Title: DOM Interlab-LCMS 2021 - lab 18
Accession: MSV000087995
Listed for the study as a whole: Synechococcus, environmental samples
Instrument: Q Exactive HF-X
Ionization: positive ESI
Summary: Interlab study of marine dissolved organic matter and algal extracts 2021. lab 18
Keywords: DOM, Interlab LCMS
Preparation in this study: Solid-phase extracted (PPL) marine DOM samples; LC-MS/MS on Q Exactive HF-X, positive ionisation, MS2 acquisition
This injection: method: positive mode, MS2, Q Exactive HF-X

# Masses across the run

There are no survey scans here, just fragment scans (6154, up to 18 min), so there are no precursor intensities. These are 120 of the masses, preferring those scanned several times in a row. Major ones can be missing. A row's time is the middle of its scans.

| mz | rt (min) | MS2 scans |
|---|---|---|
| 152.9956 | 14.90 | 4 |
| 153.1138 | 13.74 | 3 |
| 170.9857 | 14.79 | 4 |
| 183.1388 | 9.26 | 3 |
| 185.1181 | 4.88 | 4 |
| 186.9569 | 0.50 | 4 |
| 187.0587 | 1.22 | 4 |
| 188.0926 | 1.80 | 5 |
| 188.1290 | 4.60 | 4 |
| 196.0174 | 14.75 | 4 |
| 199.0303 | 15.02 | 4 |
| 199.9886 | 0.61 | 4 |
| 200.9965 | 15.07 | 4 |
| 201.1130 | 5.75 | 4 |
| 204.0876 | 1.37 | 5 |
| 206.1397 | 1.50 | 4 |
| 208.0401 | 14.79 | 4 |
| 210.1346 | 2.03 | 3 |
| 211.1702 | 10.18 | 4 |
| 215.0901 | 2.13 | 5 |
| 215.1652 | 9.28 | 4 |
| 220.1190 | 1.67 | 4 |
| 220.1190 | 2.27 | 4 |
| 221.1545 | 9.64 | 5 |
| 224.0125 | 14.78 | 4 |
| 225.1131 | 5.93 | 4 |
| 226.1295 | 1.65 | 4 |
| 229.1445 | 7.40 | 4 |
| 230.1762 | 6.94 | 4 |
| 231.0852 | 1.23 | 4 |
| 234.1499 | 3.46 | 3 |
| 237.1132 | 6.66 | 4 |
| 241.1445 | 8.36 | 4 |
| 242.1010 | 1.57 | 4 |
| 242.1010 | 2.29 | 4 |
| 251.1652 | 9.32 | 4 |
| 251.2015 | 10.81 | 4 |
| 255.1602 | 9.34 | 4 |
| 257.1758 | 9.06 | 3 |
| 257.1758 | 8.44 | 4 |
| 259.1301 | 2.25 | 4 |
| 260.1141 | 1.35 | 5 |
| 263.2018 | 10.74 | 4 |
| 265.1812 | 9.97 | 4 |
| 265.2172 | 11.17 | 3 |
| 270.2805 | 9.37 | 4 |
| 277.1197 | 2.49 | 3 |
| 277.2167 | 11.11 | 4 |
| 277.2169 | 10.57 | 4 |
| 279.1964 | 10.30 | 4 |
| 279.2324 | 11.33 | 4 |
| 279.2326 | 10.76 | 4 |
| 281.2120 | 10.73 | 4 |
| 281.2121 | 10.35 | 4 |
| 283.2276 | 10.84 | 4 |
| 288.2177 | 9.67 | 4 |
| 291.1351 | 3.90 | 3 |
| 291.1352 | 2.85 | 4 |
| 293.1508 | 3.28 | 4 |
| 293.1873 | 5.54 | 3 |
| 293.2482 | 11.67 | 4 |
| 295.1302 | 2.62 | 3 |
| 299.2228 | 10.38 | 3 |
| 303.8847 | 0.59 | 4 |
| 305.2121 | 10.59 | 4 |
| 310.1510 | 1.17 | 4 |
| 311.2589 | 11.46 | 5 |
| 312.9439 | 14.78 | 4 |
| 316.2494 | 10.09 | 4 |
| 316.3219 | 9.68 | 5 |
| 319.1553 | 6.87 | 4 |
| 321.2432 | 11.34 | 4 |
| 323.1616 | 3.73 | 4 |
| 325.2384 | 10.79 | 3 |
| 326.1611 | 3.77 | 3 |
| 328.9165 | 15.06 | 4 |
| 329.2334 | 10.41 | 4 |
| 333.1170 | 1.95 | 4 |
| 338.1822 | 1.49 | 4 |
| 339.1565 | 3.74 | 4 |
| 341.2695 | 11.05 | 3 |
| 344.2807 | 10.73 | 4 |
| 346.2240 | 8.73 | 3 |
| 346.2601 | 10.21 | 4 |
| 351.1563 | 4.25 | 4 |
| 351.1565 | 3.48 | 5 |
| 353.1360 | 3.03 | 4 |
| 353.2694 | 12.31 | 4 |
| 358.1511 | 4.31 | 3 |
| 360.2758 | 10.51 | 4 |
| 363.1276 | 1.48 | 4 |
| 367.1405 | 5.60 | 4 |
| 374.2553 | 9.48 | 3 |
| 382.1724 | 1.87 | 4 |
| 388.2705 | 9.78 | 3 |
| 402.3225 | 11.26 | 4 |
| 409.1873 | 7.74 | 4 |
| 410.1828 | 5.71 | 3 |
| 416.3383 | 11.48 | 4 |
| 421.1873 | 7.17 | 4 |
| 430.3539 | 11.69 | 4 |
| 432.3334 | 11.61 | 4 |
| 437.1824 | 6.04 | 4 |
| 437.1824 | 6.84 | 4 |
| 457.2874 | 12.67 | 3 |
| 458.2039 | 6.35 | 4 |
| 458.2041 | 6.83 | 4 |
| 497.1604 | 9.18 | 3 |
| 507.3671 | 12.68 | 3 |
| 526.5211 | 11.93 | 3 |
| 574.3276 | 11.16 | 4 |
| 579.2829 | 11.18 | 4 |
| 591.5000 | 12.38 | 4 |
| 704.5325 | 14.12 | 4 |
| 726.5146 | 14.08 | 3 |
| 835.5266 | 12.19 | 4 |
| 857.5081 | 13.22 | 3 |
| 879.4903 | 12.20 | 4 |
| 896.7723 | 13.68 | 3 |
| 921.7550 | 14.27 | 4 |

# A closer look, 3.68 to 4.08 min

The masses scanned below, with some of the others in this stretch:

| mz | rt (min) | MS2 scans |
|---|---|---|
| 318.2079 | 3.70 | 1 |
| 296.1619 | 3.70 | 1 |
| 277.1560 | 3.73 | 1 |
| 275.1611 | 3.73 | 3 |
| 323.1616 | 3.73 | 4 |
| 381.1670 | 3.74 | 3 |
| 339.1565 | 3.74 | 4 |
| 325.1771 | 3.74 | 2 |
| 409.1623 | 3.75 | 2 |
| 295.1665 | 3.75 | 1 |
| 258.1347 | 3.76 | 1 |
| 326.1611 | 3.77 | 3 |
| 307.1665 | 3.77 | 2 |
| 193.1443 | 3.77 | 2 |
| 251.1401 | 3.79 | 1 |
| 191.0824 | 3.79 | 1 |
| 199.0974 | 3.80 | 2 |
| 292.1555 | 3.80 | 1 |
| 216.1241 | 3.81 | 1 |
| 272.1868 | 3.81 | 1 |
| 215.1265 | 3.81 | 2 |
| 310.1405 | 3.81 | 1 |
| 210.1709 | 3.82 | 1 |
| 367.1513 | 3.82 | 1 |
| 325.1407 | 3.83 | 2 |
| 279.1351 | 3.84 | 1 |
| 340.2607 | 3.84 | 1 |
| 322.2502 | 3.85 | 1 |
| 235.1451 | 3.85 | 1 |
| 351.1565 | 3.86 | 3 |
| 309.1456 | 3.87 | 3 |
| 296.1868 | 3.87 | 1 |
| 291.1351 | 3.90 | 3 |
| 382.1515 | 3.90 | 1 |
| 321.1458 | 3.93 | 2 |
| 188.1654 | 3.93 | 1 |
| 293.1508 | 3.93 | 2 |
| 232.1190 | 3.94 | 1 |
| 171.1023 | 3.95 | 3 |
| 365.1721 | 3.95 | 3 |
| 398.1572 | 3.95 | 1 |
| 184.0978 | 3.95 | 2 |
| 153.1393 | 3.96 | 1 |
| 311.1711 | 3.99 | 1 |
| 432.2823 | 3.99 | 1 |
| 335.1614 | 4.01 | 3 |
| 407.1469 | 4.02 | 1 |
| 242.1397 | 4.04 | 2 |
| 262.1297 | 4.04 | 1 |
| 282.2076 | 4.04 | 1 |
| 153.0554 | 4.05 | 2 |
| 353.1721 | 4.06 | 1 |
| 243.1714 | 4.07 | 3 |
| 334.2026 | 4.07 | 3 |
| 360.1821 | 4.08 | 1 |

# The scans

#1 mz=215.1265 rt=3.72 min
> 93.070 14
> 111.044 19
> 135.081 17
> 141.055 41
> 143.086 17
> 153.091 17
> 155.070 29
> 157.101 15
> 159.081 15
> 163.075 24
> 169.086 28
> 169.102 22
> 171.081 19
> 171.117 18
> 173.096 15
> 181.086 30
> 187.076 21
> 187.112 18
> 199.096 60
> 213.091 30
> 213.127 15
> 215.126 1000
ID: Ion formula probably C9H20NaO4+. Another ion of the same compound would help confirm this.

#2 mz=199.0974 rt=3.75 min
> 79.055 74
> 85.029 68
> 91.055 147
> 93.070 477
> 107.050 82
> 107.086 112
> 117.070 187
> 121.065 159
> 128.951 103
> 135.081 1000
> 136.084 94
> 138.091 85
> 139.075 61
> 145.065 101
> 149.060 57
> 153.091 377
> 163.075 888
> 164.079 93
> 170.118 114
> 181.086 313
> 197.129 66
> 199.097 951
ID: The ion is C10H15O4+.
Peak assignments:
  79.055: C6H7+ (loss of C4H8O4)
  85.029: C4H5O2+ (loss of C6H10O2)
  91.055: C7H7+ (loss of C3H8O4)
  93.070: C7H9+ (loss of C3H6O4)
  107.050: C7H7O+ (loss of C3H8O3)
  107.086: C8H11+ (loss of C2H4O4)
  117.070: C9H9+
  121.065: C8H9O+ (loss of C2H6O3)
  135.081: C9H11O+ (loss of CH2O2 + H2O)
  139.075: C8H11O2+ (loss of C2H4O2)
  145.065: C10H9O+ (loss of 3 H2O)
  149.060: C9H9O2+
  153.091: C9H13O2+ (loss of CH2O2)
  163.075: C10H11O2+ (loss of 2 H2O)
  181.086: C10H13O3+ (loss of H2O)
  199.097: C10H15O4+ (precursor)

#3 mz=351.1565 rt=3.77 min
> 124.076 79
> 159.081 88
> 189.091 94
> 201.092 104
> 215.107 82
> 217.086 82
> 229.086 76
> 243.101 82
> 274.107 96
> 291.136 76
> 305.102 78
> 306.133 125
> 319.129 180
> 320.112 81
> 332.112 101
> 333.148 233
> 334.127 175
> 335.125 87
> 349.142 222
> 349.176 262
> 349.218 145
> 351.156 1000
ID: Ion formula probably C17H23N2O6+.
Peak assignments:
  124.076: C7H10NO+
  159.081: C11H11O+ (loss of C6H12N2O5)
  189.091: C12H13O2+ (loss of C5H10N2O4)
  201.092: C13H13O2+ (loss of C4H10N2O4)
  215.107: C14H15O2+ (loss of C3H8N2O4)
  217.086: C13H13O3+ (loss of C4H10N2O3)
  229.086: C14H13O3+ (loss of C3H10N2O3)
  243.101: C15H15O3+ (loss of C2H8N2O3)
  274.107: C15H16NO4+ (loss of C2H7NO2)
  291.136: C15H19N2O4+ (loss of C2H4O2)
  305.102: C16H17O6+ (loss of CH6N2)
  306.133: C16H20NO5+ (loss of CH3NO)
  319.129: C16H19N2O5+ (loss of CH4O)
  320.112: C16H18NO6+ (loss of CH5N)
  335.125: C16H19N2O6+ (loss of CH4)
  351.156: C17H23N2O6+ (precursor)

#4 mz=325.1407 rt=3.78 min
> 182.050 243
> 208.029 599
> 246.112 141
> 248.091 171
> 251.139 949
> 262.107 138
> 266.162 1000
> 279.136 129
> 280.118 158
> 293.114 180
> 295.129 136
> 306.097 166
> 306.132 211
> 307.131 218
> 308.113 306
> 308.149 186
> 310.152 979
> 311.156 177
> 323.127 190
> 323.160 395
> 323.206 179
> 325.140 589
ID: Ion formula probably C15H21N2O6+. This scan alone may not settle the call.

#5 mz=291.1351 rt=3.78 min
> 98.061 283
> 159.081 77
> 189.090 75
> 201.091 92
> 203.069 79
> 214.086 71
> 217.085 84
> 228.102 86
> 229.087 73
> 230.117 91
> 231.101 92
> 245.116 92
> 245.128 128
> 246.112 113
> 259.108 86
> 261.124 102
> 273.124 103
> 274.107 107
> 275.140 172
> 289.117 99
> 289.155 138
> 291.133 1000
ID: The ion is C15H19N2O4+.
Peak assignments:
  98.061: C5H8NO+ (loss of C10H11NO3)
  159.081: C11H11O+ (loss of C4H8N2O3)
  189.090: C12H13O2+ (loss of C3H6N2O2)
  201.091: C13H13O2+ (loss of C2H6N2O2)
  214.086: C13H12NO2+ (loss of C2H7NO2)
  217.085: C13H13O3+ (loss of C2H6N2O)
  228.102: C14H14NO2+ (loss of CH5NO2)
  229.087: C14H13O3+ (loss of CH6N2O)
  230.117: C14H16NO2+ (loss of CH3NO2)
  245.128: C14H17N2O2+ (loss of CH2O2)
  246.112: C14H16NO3+ (loss of CH3NO)
  259.108: C14H15N2O3+ (loss of CH4O)
  261.124: C14H17N2O3+ (loss of CH2O)
  273.124: C15H17N2O3+ (loss of H2O)
  274.107: C15H16NO4+ (loss of NH3)
  291.133: C15H19N2O4+ (precursor)

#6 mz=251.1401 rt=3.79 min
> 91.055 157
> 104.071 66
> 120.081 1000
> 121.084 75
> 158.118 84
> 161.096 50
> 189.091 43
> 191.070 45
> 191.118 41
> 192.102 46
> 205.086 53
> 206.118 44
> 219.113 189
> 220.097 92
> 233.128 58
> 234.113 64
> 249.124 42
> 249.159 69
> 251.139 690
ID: The ion is C13H19N2O3+. Class: Carboxylic acids and derivatives.
Peak assignments:
  91.055: C7H7+ (loss of C6H12N2O3)
  104.071: C4H10NO2+ (loss of C9H9NO)
  120.081: C8H10N+ (loss of C5H9NO3)
  158.118: C8H16NO2+ (loss of C5H3NO)
  161.096: C11H13O+ (loss of C2H6N2O2)
  189.091: C12H13O2+ (loss of CH6N2O)
  191.070: C11H11O3+ (loss of C2H8N2)
  191.118: C11H15N2O+ (loss of C2H4O2)
  192.102: C11H14NO2+ (loss of C2H5NO)
  205.086: C12H13O3+ (loss of CH6N2)
  206.118: C12H16NO2+ (loss of CH3NO)
  219.113: C12H15N2O2+ (loss of CH4O)
  220.097: C12H14NO3+ (loss of CH5N)
  233.128: C13H17N2O2+ (loss of H2O)
  234.113: C13H16NO3+ (loss of NH3)
  251.139: C13H19N2O3+ (precursor)

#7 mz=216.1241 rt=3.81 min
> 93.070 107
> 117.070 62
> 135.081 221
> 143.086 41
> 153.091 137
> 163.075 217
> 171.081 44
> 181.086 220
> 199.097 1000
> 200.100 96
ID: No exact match. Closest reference: Isolactarorufin, CC1(C)CC2C(C1)C(C)(O)C13CC1(COC3=O)C2O ([M+NH4]+ 284.1856), shifted by -68.0626 (-C5H8). 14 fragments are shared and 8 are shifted. That gives C10H14O4 ([M+NH4]+). Treat the relationship as a lead only.
Peak assignments:
  93.070: C7H9+ (loss of C3H9NO4)
  117.070: C9H9+
  135.081: C9H11O+
  153.091: C9H13O2+ (loss of CH5NO2)
  163.075: C10H11O2+ (loss of 2 H2O + NH3)
  181.086: C10H13O3+ (loss of H2O + NH3)
  199.097: C10H15O4+ (loss of NH3)

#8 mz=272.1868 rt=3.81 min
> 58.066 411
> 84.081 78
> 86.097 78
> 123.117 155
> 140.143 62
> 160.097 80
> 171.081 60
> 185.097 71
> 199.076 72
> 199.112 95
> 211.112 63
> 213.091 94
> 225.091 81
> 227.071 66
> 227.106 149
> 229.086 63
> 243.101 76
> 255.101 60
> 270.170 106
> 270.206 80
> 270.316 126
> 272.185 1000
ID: Ion formula probably C14H26NO4+.

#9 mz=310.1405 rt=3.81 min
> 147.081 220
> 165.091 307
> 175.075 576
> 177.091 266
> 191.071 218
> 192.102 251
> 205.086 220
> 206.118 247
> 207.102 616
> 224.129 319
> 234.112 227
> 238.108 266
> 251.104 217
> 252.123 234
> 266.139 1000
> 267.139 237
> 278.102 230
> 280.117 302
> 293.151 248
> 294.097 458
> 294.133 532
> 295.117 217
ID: Ion formula probably C14H20N3O5+.
Peak assignments:
  147.081: C10H11O+ (loss of C4H9N3O4)
  165.091: C10H13O2+ (loss of C4H7N3O3)
  175.075: C11H11O2+ (loss of C3H9N3O3)
  177.091: C11H13O2+ (loss of C3H7N3O3)
  191.071: C11H11O3+ (loss of C3H9N3O2)
  192.102: C11H14NO2+ (loss of C3H6N2O3)
  205.086: C12H13O3+ (loss of C2H7N3O2)
  206.118: C12H16NO2+ (loss of C2H4N2O3)
  207.102: C12H15O3+ (loss of C2H5N3O2)
  224.129: C12H18NO3+ (loss of C2H2N2O2)
  234.112: C13H16NO3+ (loss of CH4N2O2)
  238.108: C12H16NO4+ (loss of C2H4N2O)
  251.104: C12H15N2O4+ (loss of C2H5NO)
  252.123: C13H18NO4+ (loss of CH2N2O)
  295.117: C13H17N3O5+•

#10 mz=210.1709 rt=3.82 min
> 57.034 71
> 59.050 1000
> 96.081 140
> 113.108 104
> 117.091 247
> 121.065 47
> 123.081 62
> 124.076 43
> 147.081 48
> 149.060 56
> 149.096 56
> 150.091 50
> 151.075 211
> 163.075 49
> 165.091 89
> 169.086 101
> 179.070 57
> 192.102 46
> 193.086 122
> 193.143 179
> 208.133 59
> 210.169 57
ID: Likely formula C9H20O4 ([M+NH4]+, ion C9H24NO4+). Class: Organooxygen compounds.
Peak assignments:
  57.034: C3H5O+
  59.050: C3H7O+
  117.091: C6H13O2+
  193.143: C9H21O4+ (loss of NH3)
  210.169: C9H24NO4+ (precursor)

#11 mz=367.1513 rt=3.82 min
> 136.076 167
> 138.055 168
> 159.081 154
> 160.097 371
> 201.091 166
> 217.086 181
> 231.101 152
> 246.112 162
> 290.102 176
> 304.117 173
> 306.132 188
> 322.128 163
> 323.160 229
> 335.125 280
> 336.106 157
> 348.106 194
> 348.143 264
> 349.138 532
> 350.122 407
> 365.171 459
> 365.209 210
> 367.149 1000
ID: Mass differences fit CH4O to 335.125, CO2 to 323.160, CH3NO to 322.128. No formula scored well. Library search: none.

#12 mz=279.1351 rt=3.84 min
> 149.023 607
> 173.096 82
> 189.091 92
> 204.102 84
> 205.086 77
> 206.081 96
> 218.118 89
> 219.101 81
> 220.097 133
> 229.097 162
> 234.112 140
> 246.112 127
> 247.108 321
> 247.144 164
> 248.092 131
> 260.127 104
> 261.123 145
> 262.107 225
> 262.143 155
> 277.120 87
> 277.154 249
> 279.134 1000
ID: The ion is C14H19N2O4+.
Peak assignments:
  149.023: C8H5O3+ (loss of C6H14N2O)
  173.096: C12H13O+ (loss of C2H6N2O3)
  189.091: C12H13O2+ (loss of C2H6N2O2)
  204.102: C12H14NO2+ (loss of C2H5NO2)
  205.086: C12H13O3+ (loss of C2H6N2O)
  206.081: C11H12NO3+ (loss of C3H7NO)
  218.118: C13H16NO2+ (loss of CH3NO2)
  219.101: C13H15O3+ (loss of CH4N2O)
  220.097: C12H14NO3+ (loss of C2H5NO)
  229.097: C13H13N2O2+
  234.112: C13H16NO3+ (loss of CH3NO)
  247.108: C13H15N2O3+ (loss of CH4O)
  248.092: C13H14NO4+ (loss of CH5N)
  261.123: C14H17N2O3+ (loss of H2O)
  262.107: C14H16NO4+ (loss of NH3)
  279.134: C14H19N2O4+ (precursor)

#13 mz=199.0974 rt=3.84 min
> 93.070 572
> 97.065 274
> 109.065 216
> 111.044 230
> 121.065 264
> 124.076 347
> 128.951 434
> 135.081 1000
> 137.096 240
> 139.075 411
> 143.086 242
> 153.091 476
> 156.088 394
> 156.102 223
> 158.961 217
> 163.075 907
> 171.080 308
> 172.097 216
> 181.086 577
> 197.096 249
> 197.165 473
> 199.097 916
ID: Elutes with scan 7, and together they fit one molecule, C10H14O4, as [M+NH4]+ there and [M+H]+ here. So this ion is probably C10H15O4+.
Peak assignments:
  93.070: C7H9+ (loss of C3H6O4)
  97.065: C6H9O+ (loss of C4H6O3)
  109.065: C7H9O+ (loss of C3H6O3)
  111.044: C6H7O2+ (loss of C4H8O2)
  121.065: C8H9O+ (loss of C2H6O3)
  135.081: C9H11O+ (loss of CH2O2 + H2O)
  137.096: C9H13O+ (loss of CH2O3)
  139.075: C8H11O2+ (loss of C2H4O2)
  153.091: C9H13O2+ (loss of CH2O2)
  163.075: C10H11O2+ (loss of 2 H2O)
  181.086: C10H13O3+ (loss of H2O)
  199.097: C10H15O4+ (precursor)
Chance of each structure for C10H14O4 [M+H]+:
  Stagonolide d, CC1OC(=O)CCC(O)C=CC2OC12 13%
  CC1CC2CCC(O)C(O)=C2C(=O)O1 7%
  other 80%

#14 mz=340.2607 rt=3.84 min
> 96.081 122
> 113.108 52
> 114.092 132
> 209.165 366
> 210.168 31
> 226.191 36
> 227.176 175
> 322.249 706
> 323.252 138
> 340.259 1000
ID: Likely O=C1CCCCCNC(=O)CCCCCNC(=O)CCCCCN1 (C18H33N3O3, [M+H]+). Class: Lactams.
Peak assignments:
  96.081: C6H10N+
  113.108: C6H13N2+
  114.092: C6H12NO+
  209.165: C12H21N2O+ (loss of C6H13NO2)
  226.191: C12H24N3O+ (loss of C6H10O2)
  227.176: C12H23N2O2+ (loss of C6H11NO)
  322.249: C18H32N3O2+ (loss of H2O)
  340.259: C18H34N3O3+ (precursor)
Chance of each structure for C18H33N3O3 [M+H]+:
  O=C1CCCCCNC(=O)CCCCCNC(=O)CCCCCN1 75%
  other 25%

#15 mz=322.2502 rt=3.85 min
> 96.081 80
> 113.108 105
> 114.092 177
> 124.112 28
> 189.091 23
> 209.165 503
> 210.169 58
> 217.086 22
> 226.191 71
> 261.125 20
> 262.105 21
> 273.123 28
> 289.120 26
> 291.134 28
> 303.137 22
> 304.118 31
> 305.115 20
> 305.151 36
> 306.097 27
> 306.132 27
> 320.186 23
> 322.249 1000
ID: Comes out with scan 14, and the two masses fit one molecule, C18H33N3O3, as [M+H]+ there and [M+H-H2O]+ here. The ion is then C18H32N3O2+.
Peak assignments:
  96.081: C6H10N+
  113.108: C6H13N2+
  114.092: C6H12NO+
  124.112: C8H14N+ (loss of C10H18N2O2)
  209.165: C12H21N2O+ (loss of C6H11NO)
  226.191: C12H24N3O+ (loss of C6H8O)
  322.249: C18H32N3O2+ (precursor)

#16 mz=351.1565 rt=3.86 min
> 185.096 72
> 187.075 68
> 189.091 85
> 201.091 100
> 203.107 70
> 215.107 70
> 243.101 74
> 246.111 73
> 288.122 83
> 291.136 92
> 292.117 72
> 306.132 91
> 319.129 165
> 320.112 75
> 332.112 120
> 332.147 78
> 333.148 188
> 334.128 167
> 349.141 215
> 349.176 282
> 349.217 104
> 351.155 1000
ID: Ion formula probably C17H23N2O6+.
Peak assignments:
  185.096: C13H13O+ (loss of C4H10N2O5)
  187.075: C12H11O2+ (loss of C5H12N2O4)
  189.091: C12H13O2+ (loss of C5H10N2O4)
  201.091: C13H13O2+ (loss of C4H10N2O4)
  203.107: C13H15O2+ (loss of C4H8N2O4)
  215.107: C14H15O2+ (loss of C3H8N2O4)
  243.101: C15H15O3+ (loss of C2H8N2O3)
  288.122: C16H18NO4+ (loss of CH5NO2)
  291.136: C15H19N2O4+ (loss of C2H4O2)
  292.117: C15H18NO5+ (loss of C2H5NO)
  319.129: C16H19N2O5+ (loss of CH4O)
  320.112: C16H18NO6+ (loss of CH5N)
  334.128: C17H20NO6+ (loss of NH3)
  351.155: C17H23N2O6+ (precursor)

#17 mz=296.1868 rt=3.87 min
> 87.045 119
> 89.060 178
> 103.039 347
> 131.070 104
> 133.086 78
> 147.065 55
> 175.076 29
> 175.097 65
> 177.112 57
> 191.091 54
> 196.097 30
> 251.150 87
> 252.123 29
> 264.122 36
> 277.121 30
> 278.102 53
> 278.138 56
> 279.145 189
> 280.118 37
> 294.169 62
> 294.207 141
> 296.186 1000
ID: The ion is C16H26NO4+.
Peak assignments:
  87.045: C4H7O2+
  103.039: C4H7O3+ (loss of C12H19NO)
  131.070: C6H11O3+ (loss of C10H15NO)
  147.065: C6H11O4+ (loss of C10H15N)
  175.097: C8H15O4+ (loss of C8H11N)
  196.097: C10H14NO3+ (loss of C6H12O)
  252.123: C13H18NO4+ (loss of C3H8)
  296.186: C16H26NO4+ (precursor)

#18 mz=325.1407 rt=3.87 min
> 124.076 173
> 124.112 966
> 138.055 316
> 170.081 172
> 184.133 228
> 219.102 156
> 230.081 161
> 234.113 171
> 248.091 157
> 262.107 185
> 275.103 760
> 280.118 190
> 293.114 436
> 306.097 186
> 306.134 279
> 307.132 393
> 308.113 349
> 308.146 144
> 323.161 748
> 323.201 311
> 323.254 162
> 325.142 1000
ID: The ion is C15H21N2O6+.
Peak assignments:
  124.076: C7H10NO+
  124.112: C8H14N+
  138.055: C7H8NO2+ (loss of C8H13NO4)
  170.081: C8H12NO3+ (loss of C7H9NO3)
  184.133: C10H18NO2+ (loss of C5H3NO4)
  219.102: C13H15O3+ (loss of C2H6N2O3)
  230.081: C13H12NO3+
  234.113: C13H16NO3+ (loss of C2H5NO3)
  248.091: C13H14NO4+ (loss of C2H7NO2)
  262.107: C14H16NO4+ (loss of CH5NO2)
  275.103: C14H15N2O4+
  280.118: C14H18NO5+ (loss of CH3NO)
  293.114: C14H17N2O5+ (loss of CH4O)
  308.113: C15H18NO6+ (loss of NH3)
  325.142: C15H21N2O6+ (precursor)
Chance of each structure for C15H17NO6 [M+NH4]+:
  COC(=O)C1C(=O)C(C(=O)c2cc(C)no2)C(=O)CC1(C)C 13%
  CCC1(O)C(=O)OCc2c1cc1n(c2=O)CCC12OCCO2 7%
  COC(=O)C1=C(O)C(C(=O)c2cc(C)no2)C(=O)CC1(C)C 4%
  other 76%

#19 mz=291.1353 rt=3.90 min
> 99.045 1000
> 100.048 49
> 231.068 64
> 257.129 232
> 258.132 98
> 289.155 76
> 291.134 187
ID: The ion is C15H19N2O4+.
Peak assignments:
  99.045: C5H7O2+ (loss of C10H12N2O2)
  291.134: C15H19N2O4+ (precursor)

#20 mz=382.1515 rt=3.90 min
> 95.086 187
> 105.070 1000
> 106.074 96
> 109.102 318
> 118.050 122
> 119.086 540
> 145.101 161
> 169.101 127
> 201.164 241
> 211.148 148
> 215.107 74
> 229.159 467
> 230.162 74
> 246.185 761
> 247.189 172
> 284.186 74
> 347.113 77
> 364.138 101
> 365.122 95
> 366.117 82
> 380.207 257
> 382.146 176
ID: The ion is best explained as C18H24NO8+.
Peak assignments:
  95.086: C7H11+
  105.070: C8H9+
  109.102: C8H13+
  119.086: C9H11+
  145.101: C11H13+
  169.101: C13H13+
  201.164: C15H21+ (loss of C3H3NO8)
  211.148: C16H19+ (loss of C2H5NO8)
  215.107: C14H15O2+ (loss of C4H9NO6)
  229.159: C16H21O+ (loss of C2H3NO7)
  347.113: C18H19O7+ (loss of H2O + NH3)
  364.138: C18H22NO7+ (loss of H2O)
  365.122: C18H21O8+ (loss of NH3)
  366.117: C17H20NO8+ (loss of CH4)
  382.146: C18H24NO8+ (precursor)

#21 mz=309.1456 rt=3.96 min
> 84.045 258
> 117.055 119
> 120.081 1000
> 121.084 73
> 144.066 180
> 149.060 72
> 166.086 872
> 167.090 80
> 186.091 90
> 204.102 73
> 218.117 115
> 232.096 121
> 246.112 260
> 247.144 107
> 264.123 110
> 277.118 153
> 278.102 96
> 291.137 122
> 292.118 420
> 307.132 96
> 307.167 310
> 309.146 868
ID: Likely formula C15H20N2O5 ([M+H]+, ion C15H21N2O5+). Class: Carboxylic acids and derivatives.
Peak assignments:
  84.045: C4H6NO+
  117.055: C5H9O3+ (loss of C10H12N2O2)
  120.081: C8H10N+ (loss of C7H11NO5)
  144.066: C6H10NO3+ (loss of C9H11NO2)
  149.060: C9H9O2+ (loss of C6H12N2O3)
  166.086: C9H12NO2+ (loss of C6H9NO3)
  186.091: C12H12NO+ (loss of C3H9NO4)
  204.102: C12H14NO2+ (loss of C3H7NO3)
  218.117: C13H16NO2+ (loss of C2H5NO3)
  232.096: C13H14NO3+ (loss of C2H7NO2)
  246.112: C14H16NO3+ (loss of CH5NO2)
  247.144: C14H19N2O2+ (loss of CH2O3)
  264.123: C14H18NO4+ (loss of CH3NO)
  277.118: C14H17N2O4+ (loss of CH4O)
  278.102: C14H16NO5+ (loss of CH5N)
  292.118: C15H18NO5+ (loss of NH3)
  309.146: C15H21N2O5+ (precursor)
Chance of each structure for C15H20N2O5 [M+H]+:
  COC(=O)C(N)CCC(=O)NC(Cc1ccccc1)C(=O)O (in silico) 16%
  other 84%

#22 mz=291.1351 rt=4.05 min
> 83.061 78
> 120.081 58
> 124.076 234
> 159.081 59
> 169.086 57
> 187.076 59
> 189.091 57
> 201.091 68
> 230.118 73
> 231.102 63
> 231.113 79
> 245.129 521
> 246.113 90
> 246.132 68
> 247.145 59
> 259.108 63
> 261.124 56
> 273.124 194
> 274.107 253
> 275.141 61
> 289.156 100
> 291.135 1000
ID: The ion is C15H19N2O4+.
Peak assignments:
  83.061: C4H7N2+
  120.081: C8H10N+ (loss of C7H9NO4)
  124.076: C7H10NO+ (loss of C8H9NO3)
  159.081: C11H11O+ (loss of C4H8N2O3)
  169.086: C9H13O3+ (loss of C6H6N2O)
  187.076: C12H11O2+ (loss of C3H8N2O2)
  189.091: C12H13O2+ (loss of C3H6N2O2)
  201.091: C13H13O2+ (loss of C2H6N2O2)
  230.118: C14H16NO2+ (loss of CH3NO2)
  231.102: C14H15O3+ (loss of CH4N2O)
  231.113: C13H15N2O2+ (loss of C2H4O2)
  245.129: C14H17N2O2+ (loss of CH2O2)
  246.113: C14H16NO3+ (loss of CH3NO)
  247.145: C14H19N2O2+ (loss of CO2)
  259.108: C14H15N2O3+ (loss of CH4O)
  261.124: C14H17N2O3+ (loss of CH2O)
  273.124: C15H17N2O3+ (loss of H2O)
  274.107: C15H16NO4+ (loss of NH3)
  291.135: C15H19N2O4+ (precursor)

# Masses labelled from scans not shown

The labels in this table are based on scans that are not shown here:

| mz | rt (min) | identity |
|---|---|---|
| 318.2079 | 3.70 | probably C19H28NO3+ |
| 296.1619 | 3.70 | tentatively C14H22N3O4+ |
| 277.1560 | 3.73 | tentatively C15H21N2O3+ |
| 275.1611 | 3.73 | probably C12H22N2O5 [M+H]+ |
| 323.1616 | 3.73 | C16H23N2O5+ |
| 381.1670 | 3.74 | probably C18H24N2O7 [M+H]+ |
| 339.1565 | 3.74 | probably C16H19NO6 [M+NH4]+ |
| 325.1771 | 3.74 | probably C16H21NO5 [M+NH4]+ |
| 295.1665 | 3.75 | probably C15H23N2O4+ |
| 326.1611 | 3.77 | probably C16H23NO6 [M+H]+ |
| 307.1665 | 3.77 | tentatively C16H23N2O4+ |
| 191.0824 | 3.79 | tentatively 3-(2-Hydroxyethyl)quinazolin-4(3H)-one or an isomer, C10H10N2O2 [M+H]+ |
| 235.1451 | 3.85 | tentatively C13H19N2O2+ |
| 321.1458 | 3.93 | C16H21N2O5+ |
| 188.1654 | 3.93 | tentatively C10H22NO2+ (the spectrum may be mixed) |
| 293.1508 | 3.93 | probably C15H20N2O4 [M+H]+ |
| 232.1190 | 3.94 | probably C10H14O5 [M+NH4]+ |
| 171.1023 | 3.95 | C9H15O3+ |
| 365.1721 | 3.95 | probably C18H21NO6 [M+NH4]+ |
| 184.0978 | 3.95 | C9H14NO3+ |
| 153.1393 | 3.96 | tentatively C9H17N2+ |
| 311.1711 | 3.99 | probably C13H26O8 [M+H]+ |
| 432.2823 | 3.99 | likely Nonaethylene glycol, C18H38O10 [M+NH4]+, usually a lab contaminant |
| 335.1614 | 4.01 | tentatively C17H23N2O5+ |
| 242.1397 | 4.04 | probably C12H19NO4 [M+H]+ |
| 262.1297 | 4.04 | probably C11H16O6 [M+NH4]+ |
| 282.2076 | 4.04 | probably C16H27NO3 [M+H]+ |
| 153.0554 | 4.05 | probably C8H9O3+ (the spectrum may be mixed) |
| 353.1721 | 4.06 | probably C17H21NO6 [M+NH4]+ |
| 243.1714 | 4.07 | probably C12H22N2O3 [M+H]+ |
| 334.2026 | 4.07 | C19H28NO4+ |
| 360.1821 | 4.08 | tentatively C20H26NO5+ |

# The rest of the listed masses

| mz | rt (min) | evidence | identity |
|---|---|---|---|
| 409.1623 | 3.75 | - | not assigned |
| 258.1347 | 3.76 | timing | probably [M+H-NH3]+ of the molecule that gives 275.1611 (C12H22N2O5) |
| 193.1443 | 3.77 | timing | probably [M+H]+ of the molecule that gives 210.1709 (C9H20O4) |
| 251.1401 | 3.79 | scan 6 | C13H19N2O3+ |
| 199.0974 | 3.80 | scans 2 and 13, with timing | probably [M+H]+ of the molecule that gives 216.1241 (C10H14O4) |
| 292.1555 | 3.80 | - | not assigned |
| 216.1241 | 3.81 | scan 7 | probably C10H14O4 [M+NH4]+ |
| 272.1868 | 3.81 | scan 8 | tentatively C14H26NO4+ |
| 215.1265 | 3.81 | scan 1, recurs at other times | tentatively C9H20NaO4+ (perhaps background, or a peak's tail) |
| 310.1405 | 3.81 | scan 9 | tentatively C14H20N3O5+ |
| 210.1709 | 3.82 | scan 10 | probably C9H20O4 [M+NH4]+ |
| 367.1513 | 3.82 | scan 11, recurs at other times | not assigned (perhaps background, or a peak's tail) |
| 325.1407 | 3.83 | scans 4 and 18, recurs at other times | tentatively C15H21N2O6+ (perhaps background, or a peak's tail) |
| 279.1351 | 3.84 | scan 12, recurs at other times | C14H19N2O4+ (perhaps background, or a peak's tail) |
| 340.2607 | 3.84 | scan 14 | likely O=C1CCCCCNC(=O)CCCCCNC(=O)CCCCCN1, C18H33N3O3 [M+H]+, usually a lab contaminant |
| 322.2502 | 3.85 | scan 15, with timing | probably [M+H-H2O]+ of the molecule that gives 340.2607 (likely O=C1CCCCCNC(=O)CCCCCNC(=O)CCCCCN1), usually a lab contaminant |
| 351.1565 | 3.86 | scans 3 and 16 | tentatively C17H23N2O6+ |
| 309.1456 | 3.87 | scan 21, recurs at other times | probably C15H20N2O5 [M+H]+ (perhaps background, or a peak's tail) |
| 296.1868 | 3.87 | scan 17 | C16H26NO4+ |
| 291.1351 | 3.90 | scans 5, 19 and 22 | C15H19N2O4+ |
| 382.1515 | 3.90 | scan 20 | C18H24NO8+ |
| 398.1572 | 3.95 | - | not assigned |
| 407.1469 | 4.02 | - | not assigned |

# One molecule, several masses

- At 3.73 min, 2 masses probably come from one molecule, C12H22N2O5: 275.1611 [M+H]+ and 258.1347 [M+H-NH3]+.
- At 3.81 min, 2 masses probably come from one molecule, C10H14O4: 216.1241 [M+NH4]+ and 199.0974 [M+H]+.
- At 3.82 min, 2 masses probably come from one molecule, C9H20O4: 210.1709 [M+NH4]+ and 193.1443 [M+H]+.
- At 3.84 min, 2 masses probably come from one molecule, likely O=C1CCCCCNC(=O)CCCCCNC(=O)CCCCCN1 (C18H33N3O3), usually a lab contaminant: 340.2607 [M+H]+ and 322.2502 [M+H-H2O]+.